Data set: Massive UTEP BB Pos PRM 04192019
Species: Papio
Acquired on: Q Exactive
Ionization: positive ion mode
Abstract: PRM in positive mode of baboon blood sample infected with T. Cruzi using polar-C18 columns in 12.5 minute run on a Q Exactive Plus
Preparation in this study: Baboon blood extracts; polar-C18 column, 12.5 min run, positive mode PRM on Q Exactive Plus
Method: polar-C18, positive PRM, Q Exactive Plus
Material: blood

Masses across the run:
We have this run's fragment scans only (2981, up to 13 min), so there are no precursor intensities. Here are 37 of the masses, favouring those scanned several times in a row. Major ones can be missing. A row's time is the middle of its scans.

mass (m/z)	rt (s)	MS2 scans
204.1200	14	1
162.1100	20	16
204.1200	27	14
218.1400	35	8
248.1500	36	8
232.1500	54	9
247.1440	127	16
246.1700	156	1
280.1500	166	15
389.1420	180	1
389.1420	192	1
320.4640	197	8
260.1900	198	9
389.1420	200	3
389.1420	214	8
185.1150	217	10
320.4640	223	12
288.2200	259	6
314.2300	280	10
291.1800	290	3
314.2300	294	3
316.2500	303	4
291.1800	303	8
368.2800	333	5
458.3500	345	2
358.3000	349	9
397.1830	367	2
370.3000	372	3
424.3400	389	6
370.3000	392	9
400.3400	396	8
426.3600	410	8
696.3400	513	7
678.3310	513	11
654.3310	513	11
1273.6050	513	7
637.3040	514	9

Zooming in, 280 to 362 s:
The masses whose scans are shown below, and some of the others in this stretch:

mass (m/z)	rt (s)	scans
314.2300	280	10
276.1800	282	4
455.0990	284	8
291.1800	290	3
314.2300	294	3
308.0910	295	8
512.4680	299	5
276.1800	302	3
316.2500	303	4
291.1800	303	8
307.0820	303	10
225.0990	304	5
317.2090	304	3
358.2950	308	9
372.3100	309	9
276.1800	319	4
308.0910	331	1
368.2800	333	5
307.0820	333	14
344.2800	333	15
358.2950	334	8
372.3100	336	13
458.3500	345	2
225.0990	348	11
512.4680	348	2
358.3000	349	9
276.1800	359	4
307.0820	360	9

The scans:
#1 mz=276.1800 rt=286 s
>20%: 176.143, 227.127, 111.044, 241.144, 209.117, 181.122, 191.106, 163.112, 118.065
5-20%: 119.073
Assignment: Best ion formula, uncertain: C13H26NO5+. A better scan would help confirm this. Estimated probability 0.85.
Peak assignments:
  241.144 C13H21O4+ (loss of H2O + NH3)
  227.127 C12H19O4+
  209.117 C12H17O3+
  191.106 C12H15O2+
  181.122 C11H17O2+
  176.143 C12H18N+
  163.112 C11H15O+
  118.065 C8H8N+
  111.044 C6H7O2+

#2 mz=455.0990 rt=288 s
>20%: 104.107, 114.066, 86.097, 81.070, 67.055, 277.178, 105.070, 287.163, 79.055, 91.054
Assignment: Low-mass fragments fit 105.070 C8H9+, 104.107 C5H14NO+, 91.054 C7H7+, 86.097 C5H12N+, 81.070 C6H9+, 79.055 C6H7+, 67.055 C5H7+. No confident formula. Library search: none.

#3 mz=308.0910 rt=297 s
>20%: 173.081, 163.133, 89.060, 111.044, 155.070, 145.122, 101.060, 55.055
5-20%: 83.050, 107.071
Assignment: Low-mass fragments fit 107.071 C4H11O3+, 89.060 C4H9O2+, 55.055 C4H7+. Ranked ion formulas (unconfirmed): C10H18N3O6S+, score 0.12. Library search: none.

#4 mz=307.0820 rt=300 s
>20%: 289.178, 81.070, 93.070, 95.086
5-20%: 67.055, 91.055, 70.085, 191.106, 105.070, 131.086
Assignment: Best ion formula, uncertain: C16H11N4O3+. This spectrum alone may not be enough to confirm it.

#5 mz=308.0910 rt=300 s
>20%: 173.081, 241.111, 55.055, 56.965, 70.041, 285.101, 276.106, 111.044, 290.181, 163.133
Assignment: Low-mass fragments fit 55.055 C4H7+. No confident formula. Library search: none.

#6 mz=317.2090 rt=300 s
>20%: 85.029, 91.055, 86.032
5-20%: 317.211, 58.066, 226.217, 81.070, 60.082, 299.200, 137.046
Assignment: Ion C20H29O3+, likely [M+H]+ of C20H28O3; structure open. Estimated probability 0.75.
Peak assignments:
  317.211 precursor
  299.200 C20H27O2+ (loss of H2O)
  91.055 C7H7+
  85.029 C4H5O2+
  81.070 C6H9+

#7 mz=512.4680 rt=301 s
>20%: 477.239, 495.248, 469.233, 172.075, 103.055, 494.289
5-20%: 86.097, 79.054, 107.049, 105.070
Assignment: Low-mass fragments fit 105.070 C8H9+, 103.055 C8H7+, 86.097 C5H12N+, 79.054 C6H7+. No confident formula. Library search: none.

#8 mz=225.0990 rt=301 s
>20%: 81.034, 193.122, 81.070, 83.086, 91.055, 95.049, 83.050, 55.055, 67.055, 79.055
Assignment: Low-mass fragments fit 91.055 C7H7+, 83.086 C6H11+, 81.070 C6H9+, 79.055 C6H7+, 67.055 C5H7+, 55.055 C4H7+. No confident formula. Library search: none.

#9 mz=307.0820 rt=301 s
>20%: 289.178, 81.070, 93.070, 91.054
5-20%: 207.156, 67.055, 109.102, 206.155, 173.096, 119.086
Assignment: Best ion formula, uncertain: C15H15O7+. This spectrum alone may not be enough to confirm it. Estimated probability 0.57.
Peak assignments:
  173.096 C12H13O+ (loss of C3H2O6)
  119.086 C9H11+ (loss of C6H4O7)
  93.070 C7H9+
  91.054 C7H7+
  81.070 C6H9+
  67.055 C5H7+

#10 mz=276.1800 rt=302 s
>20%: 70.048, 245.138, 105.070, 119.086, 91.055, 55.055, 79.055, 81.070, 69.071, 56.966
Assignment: Ion C13H26NO5+, likely [M+NH4]+ of C13H22O5; structure open. A better scan would help confirm this. Estimated probability 0.92.
Peak assignments:
  245.138 C12H21O5+ (loss of CH5N)
  119.086 C9H11+
  105.070 C8H9+
  91.055 C7H7+
  81.070 C6H9+ (loss of C7H17NO5)
  79.055 C6H7+
  69.071 C5H9+
  55.055 C4H7+

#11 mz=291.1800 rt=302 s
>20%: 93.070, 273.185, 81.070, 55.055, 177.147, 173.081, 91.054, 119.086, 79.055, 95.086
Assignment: Low-mass fragments fit 119.086 C9H11+, 95.086 C7H11+, 93.070 C7H9+, 91.054 C7H7+, 81.070 C6H9+, 79.055 C6H7+, 55.055 C4H7+. No confident formula. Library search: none.

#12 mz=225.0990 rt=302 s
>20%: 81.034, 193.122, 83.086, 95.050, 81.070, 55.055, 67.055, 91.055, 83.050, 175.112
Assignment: Low-mass fragments fit 91.055 C7H7+, 83.086 C6H11+, 81.070 C6H9+, 67.055 C5H7+, 55.055 C4H7+. No confident formula. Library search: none.

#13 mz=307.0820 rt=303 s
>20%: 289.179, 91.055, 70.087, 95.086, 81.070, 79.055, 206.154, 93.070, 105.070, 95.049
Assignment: Best ion formula, uncertain: C15H15O7+. Estimated probability 0.51.
Peak assignments:
  105.070 C8H9+
  95.086 C7H11+
  95.049 C6H7O+
  93.070 C7H9+
  91.055 C7H7+
  81.070 C6H9+
  79.055 C6H7+

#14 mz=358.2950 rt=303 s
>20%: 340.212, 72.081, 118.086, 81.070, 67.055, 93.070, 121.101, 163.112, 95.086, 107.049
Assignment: Best ion formula, uncertain: C20H40NO4+. A better scan would help confirm this. Estimated probability 0.86.
Peak assignments:
  163.112 C11H15O+
  121.101 C9H13+
  118.086 C5H12NO2+
  107.049 C7H7O+
  95.086 C7H11+
  93.070 C7H9+
  81.070 C6H9+
  72.081 C4H10N+
  67.055 C5H7+

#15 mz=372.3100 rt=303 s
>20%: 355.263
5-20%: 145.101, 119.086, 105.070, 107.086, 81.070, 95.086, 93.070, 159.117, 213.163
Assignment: The ion is C21H42NO4+. A better scan would help confirm this. Estimated probability 0.94.
Structure candidates for C21H38O4 [M+NH4]+, most likely first:
  Rioprostil, CCCCC(C)(O)CC=CC1C(O)CC(=O)C1CCCCCCCO 10%
  something else 90%
Peak assignments:
  159.117 C12H15+
  145.101 C11H13+
  119.086 C9H11+
  107.086 C8H11+
  105.070 C8H9+
  95.086 C7H11+
  93.070 C7H9+
  81.070 C6H9+

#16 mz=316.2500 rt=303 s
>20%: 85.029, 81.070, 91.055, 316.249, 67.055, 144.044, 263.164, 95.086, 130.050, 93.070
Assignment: The ion is C17H34NO4+. A better scan would help confirm this. Estimated probability 0.92.
Peak assignments:
  316.249 precursor
  130.050 C5H8NO3+ (loss of C12H26O)
  95.086 C7H11+
  93.070 C7H9+
  91.055 C7H7+
  85.029 C4H5O2+
  81.070 C6H9+
  67.055 C5H7+

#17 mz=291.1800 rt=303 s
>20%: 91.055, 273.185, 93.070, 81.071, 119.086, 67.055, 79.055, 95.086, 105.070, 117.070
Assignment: Best ion formula, uncertain: C14H27O6+. Estimated probability 0.58.
Peak assignments:
  119.086 C9H11+
  117.070 C9H9+
  105.070 C8H9+
  95.086 C7H11+ (loss of C7H16O6)
  93.070 C7H9+
  91.055 C7H7+
  81.071 C6H9+
  79.055 C6H7+
  67.055 C5H7+

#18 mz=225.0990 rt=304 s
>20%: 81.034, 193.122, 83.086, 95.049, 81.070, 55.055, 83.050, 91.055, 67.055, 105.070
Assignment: Low-mass fragments fit 105.070 C8H9+, 91.055 C7H7+, 83.086 C6H11+, 81.070 C6H9+, 67.055 C5H7+, 55.055 C4H7+. No confident formula. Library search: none.

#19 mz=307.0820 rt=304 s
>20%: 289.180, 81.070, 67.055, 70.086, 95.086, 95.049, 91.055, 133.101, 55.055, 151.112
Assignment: Best ion formula, uncertain: C16H11N4O3+. This spectrum alone may not be enough to confirm it.

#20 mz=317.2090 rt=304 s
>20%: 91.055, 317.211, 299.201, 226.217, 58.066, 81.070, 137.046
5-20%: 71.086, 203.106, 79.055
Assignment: Ion C20H29O3+, likely [M+H]+ of C20H28O3; structure open. Estimated probability 0.76.
Peak assignments:
  317.211 precursor
  299.201 C20H27O2+ (loss of H2O)
  203.106 C13H15O2+ (loss of C7H14O)
  91.055 C7H7+
  81.070 C6H9+
  79.055 C6H7+
  71.086 C5H11+

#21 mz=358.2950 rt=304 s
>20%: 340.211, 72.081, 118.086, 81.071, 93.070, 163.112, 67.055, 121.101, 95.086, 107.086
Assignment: Best ion formula, uncertain: C20H40NO4+. A better scan would help confirm this. Estimated probability 0.77.
Peak assignments:
  163.112 C11H15O+
  121.101 C9H13+
  107.086 C8H11+
  95.086 C7H11+
  93.070 C7H9+
  81.071 C6H9+
  67.055 C5H7+

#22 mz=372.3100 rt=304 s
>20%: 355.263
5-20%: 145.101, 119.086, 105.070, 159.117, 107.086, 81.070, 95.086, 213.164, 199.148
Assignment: The ion is C21H42NO4+. A better scan would help confirm this. Much of the strong signal is not assigned to this ion.

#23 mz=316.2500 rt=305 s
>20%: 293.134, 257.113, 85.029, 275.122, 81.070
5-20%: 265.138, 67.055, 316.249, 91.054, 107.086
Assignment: The ion is C17H34NO4+. A better scan would help confirm this. Much of the strong signal is not assigned to this ion.

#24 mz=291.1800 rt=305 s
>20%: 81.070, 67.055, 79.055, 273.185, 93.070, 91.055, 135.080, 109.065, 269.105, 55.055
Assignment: Ion C14H27O6+, likely [M+H]+ of C14H26O6; structure open. A better scan would help confirm this. Estimated probability 0.93.
Structure candidates for C14H26O6 [M+H]+, most likely first:
  6-[2-(2-butoxyethoxy)ethoxy]-6-oxohexanoic acid, CCCCOCCOCCOC(=O)CCCCC(=O)O 42%
  something else 58%
Peak assignments:
  135.080 C9H11O+
  109.065 C7H9O+
  93.070 C7H9+
  91.055 C7H7+
  81.070 C6H9+
  79.055 C6H7+
  67.055 C5H7+
  55.055 C4H7+

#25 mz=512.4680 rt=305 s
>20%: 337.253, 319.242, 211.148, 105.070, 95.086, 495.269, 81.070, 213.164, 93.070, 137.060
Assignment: Low-mass fragments fit 105.070 C8H9+, 95.086 C7H11+, 93.070 C7H9+, 81.070 C6H9+. No confident formula. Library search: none.

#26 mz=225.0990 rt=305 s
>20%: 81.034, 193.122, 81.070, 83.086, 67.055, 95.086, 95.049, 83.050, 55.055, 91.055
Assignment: Low-mass fragments fit 95.086 C7H11+, 91.055 C7H7+, 83.086 C6H11+, 81.070 C6H9+, 67.055 C5H7+, 55.055 C4H7+. No confident formula. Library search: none.

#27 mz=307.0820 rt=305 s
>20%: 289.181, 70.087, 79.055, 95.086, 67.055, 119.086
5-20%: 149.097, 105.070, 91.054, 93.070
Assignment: Low-mass fragments fit 105.070 C8H9+, 95.086 C7H11+, 93.070 C7H9+, 91.054 C7H7+, 79.055 C6H7+, 67.055 C5H7+. No confident formula. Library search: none.

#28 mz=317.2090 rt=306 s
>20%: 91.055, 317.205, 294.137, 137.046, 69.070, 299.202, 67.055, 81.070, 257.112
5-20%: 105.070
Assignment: Low-mass fragments fit 105.070 C8H9+, 91.055 C7H7+, 81.070 C6H9+, 69.070 C5H9+, 67.055 C5H7+. No confident formula. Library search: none.

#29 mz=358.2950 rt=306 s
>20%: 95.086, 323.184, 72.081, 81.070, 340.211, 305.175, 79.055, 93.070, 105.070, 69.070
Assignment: Best ion formula, uncertain: C20H40NO4+. A better scan would help confirm this. Estimated probability 0.77.
Peak assignments:
  105.070 C8H9+
  95.086 C7H11+
  93.070 C7H9+
  81.070 C6H9+
  79.055 C6H7+
  69.070 C5H9+

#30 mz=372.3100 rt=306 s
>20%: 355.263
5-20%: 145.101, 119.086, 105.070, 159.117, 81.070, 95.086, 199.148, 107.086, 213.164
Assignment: The ion is C21H42NO4+. A better scan would help confirm this. Much of the strong signal is not assigned to this ion.

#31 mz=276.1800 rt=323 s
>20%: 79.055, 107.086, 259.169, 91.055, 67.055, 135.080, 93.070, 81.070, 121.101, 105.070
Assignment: Best ion formula, uncertain: C13H26NO5+. Estimated probability 0.59.
Peak assignments:
  135.080 C9H11O+
  121.101 C9H13+
  107.086 C8H11+
  105.070 C8H9+
  93.070 C7H9+
  91.055 C7H7+
  81.070 C6H9+ (loss of C7H17NO5)
  79.055 C6H7+
  67.055 C5H7+

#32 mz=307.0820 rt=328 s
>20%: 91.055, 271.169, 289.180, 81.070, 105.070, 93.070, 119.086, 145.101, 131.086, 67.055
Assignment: Best ion formula, uncertain: C16H11N4O3+. This spectrum alone may not be enough to confirm it.

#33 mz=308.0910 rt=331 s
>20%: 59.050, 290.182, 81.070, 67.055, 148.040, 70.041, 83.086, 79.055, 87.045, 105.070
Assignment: Low-mass fragments fit 87.045 C4H7O2+, 83.086 C6H11+, 81.070 C6H9+, 79.055 C6H7+, 67.055 C5H7+, 59.050 C3H7O+. No confident formula. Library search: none.

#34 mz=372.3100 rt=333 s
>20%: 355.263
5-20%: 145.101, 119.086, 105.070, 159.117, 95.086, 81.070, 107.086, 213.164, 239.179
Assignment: Best ion formula, uncertain: C21H42NO4+. A better scan would help confirm this. Much of the strong signal is not assigned to this ion.

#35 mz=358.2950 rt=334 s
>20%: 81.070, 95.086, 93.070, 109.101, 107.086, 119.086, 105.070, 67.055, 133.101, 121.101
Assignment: Best ion formula, uncertain: C20H40NO4+. A better scan would help confirm this. Estimated probability 0.75.
Peak assignments:
  133.101 C10H13+
  121.101 C9H13+
  119.086 C9H11+
  109.101 C8H13+
  107.086 C8H11+
  105.070 C8H9+
  95.086 C7H11+
  93.070 C7H9+
  81.070 C6H9+
  67.055 C5H7+

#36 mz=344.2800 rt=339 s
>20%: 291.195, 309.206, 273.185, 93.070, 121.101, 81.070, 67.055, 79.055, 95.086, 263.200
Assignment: The ion is C19H38NO4+. A better scan would help confirm this. Estimated probability 0.96.
Peak assignments:
  263.200 C17H27O2+
  121.101 C9H13+
  95.086 C7H11+
  93.070 C7H9+
  81.070 C6H9+
  79.055 C6H7+
  67.055 C5H7+

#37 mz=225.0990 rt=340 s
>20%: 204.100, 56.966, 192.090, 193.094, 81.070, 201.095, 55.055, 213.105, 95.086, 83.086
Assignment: Low-mass fragments fit 95.086 C7H11+, 83.086 C6H11+, 81.070 C6H9+, 55.055 C4H7+. No confident formula. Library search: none.

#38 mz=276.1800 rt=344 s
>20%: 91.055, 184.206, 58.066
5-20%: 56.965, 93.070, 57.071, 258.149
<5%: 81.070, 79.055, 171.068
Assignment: Best ion formula, uncertain: C13H26NO5+. A better scan would help confirm this. Estimated probability 0.77.
Peak assignments:
  93.070 C7H9+
  91.055 C7H7+
  81.070 C6H9+ (loss of C7H17NO5)
  79.055 C6H7+
  58.066 C3H8N+
  57.071 C4H9+

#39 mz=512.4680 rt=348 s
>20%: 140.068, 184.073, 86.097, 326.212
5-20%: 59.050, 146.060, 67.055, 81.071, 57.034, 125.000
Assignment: Low-mass fragments fit 86.097 C5H12N+, 81.071 C6H9+, 67.055 C5H7+, 59.050 C3H7O+, 57.034 C3H5O+. No confident formula. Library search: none.

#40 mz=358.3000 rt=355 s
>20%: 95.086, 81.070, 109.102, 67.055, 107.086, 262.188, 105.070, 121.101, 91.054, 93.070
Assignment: Low-mass fragments fit 109.102 C8H13+, 107.086 C8H11+, 105.070 C8H9+, 95.086 C7H11+, 93.070 C7H9+, 91.054 C7H7+, 81.070 C6H9+, 67.055 C5H7+. No confident formula. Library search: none.

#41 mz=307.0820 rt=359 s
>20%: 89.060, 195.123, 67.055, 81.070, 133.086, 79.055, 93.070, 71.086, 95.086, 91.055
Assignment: Best ion formula, uncertain: C15H15O7+. This spectrum alone may not be enough to confirm it. Estimated probability 0.55.
Peak assignments:
  95.086 C7H11+
  93.070 C7H9+
  91.055 C7H7+
  89.060 C4H9O2+
  81.070 C6H9+
  79.055 C6H7+
  67.055 C5H7+

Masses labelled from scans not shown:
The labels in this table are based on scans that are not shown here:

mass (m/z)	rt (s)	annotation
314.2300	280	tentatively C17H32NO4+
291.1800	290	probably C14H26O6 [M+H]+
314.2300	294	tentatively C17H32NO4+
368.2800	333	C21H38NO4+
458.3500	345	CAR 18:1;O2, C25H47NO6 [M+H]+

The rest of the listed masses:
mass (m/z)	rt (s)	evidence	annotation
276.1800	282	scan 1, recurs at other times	tentatively C13H26NO5+ (perhaps background, or a peak's tail)
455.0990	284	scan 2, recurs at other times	unknown (perhaps background, or a peak's tail)
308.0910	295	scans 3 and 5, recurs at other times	unknown (perhaps background, or a peak's tail)
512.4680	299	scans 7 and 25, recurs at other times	unknown (perhaps background, or a peak's tail)
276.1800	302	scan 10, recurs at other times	probably C13H22O5 [M+NH4]+ (perhaps background, or a peak's tail)
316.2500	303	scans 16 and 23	probably C17H34NO4+
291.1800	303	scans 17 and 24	probably C14H26O6 [M+H]+
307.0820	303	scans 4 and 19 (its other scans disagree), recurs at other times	tentatively C16H11N4O3+ (perhaps background, or a peak's tail)
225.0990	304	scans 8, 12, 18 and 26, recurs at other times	unknown (perhaps background, or a peak's tail)
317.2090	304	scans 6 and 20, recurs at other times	probably C20H28O3 [M+H]+ (perhaps background, or a peak's tail)
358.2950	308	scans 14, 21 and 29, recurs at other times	tentatively C20H40NO4+ (perhaps background, or a peak's tail)
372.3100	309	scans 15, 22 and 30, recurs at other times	probably C21H42NO4+ (perhaps background, or a peak's tail)
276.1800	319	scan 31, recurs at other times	tentatively C13H26NO5+ (perhaps background, or a peak's tail)
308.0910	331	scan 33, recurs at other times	unknown (perhaps background, or a peak's tail)
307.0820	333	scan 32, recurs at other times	tentatively C16H11N4O3+ (perhaps background, or a peak's tail)
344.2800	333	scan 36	probably C19H38NO4+
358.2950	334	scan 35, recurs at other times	tentatively C20H40NO4+ (perhaps background, or a peak's tail)
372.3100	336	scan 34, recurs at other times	tentatively C21H42NO4+ (the spectrum may be mixed) (perhaps background, or a peak's tail)
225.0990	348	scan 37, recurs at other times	unknown (perhaps background, or a peak's tail)
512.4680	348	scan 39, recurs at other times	unknown (perhaps background, or a peak's tail)
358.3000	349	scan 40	unknown
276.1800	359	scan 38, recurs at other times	tentatively C13H26NO5+ (perhaps background, or a peak's tail)
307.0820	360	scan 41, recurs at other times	tentatively C15H15O7+ (perhaps background, or a peak's tail)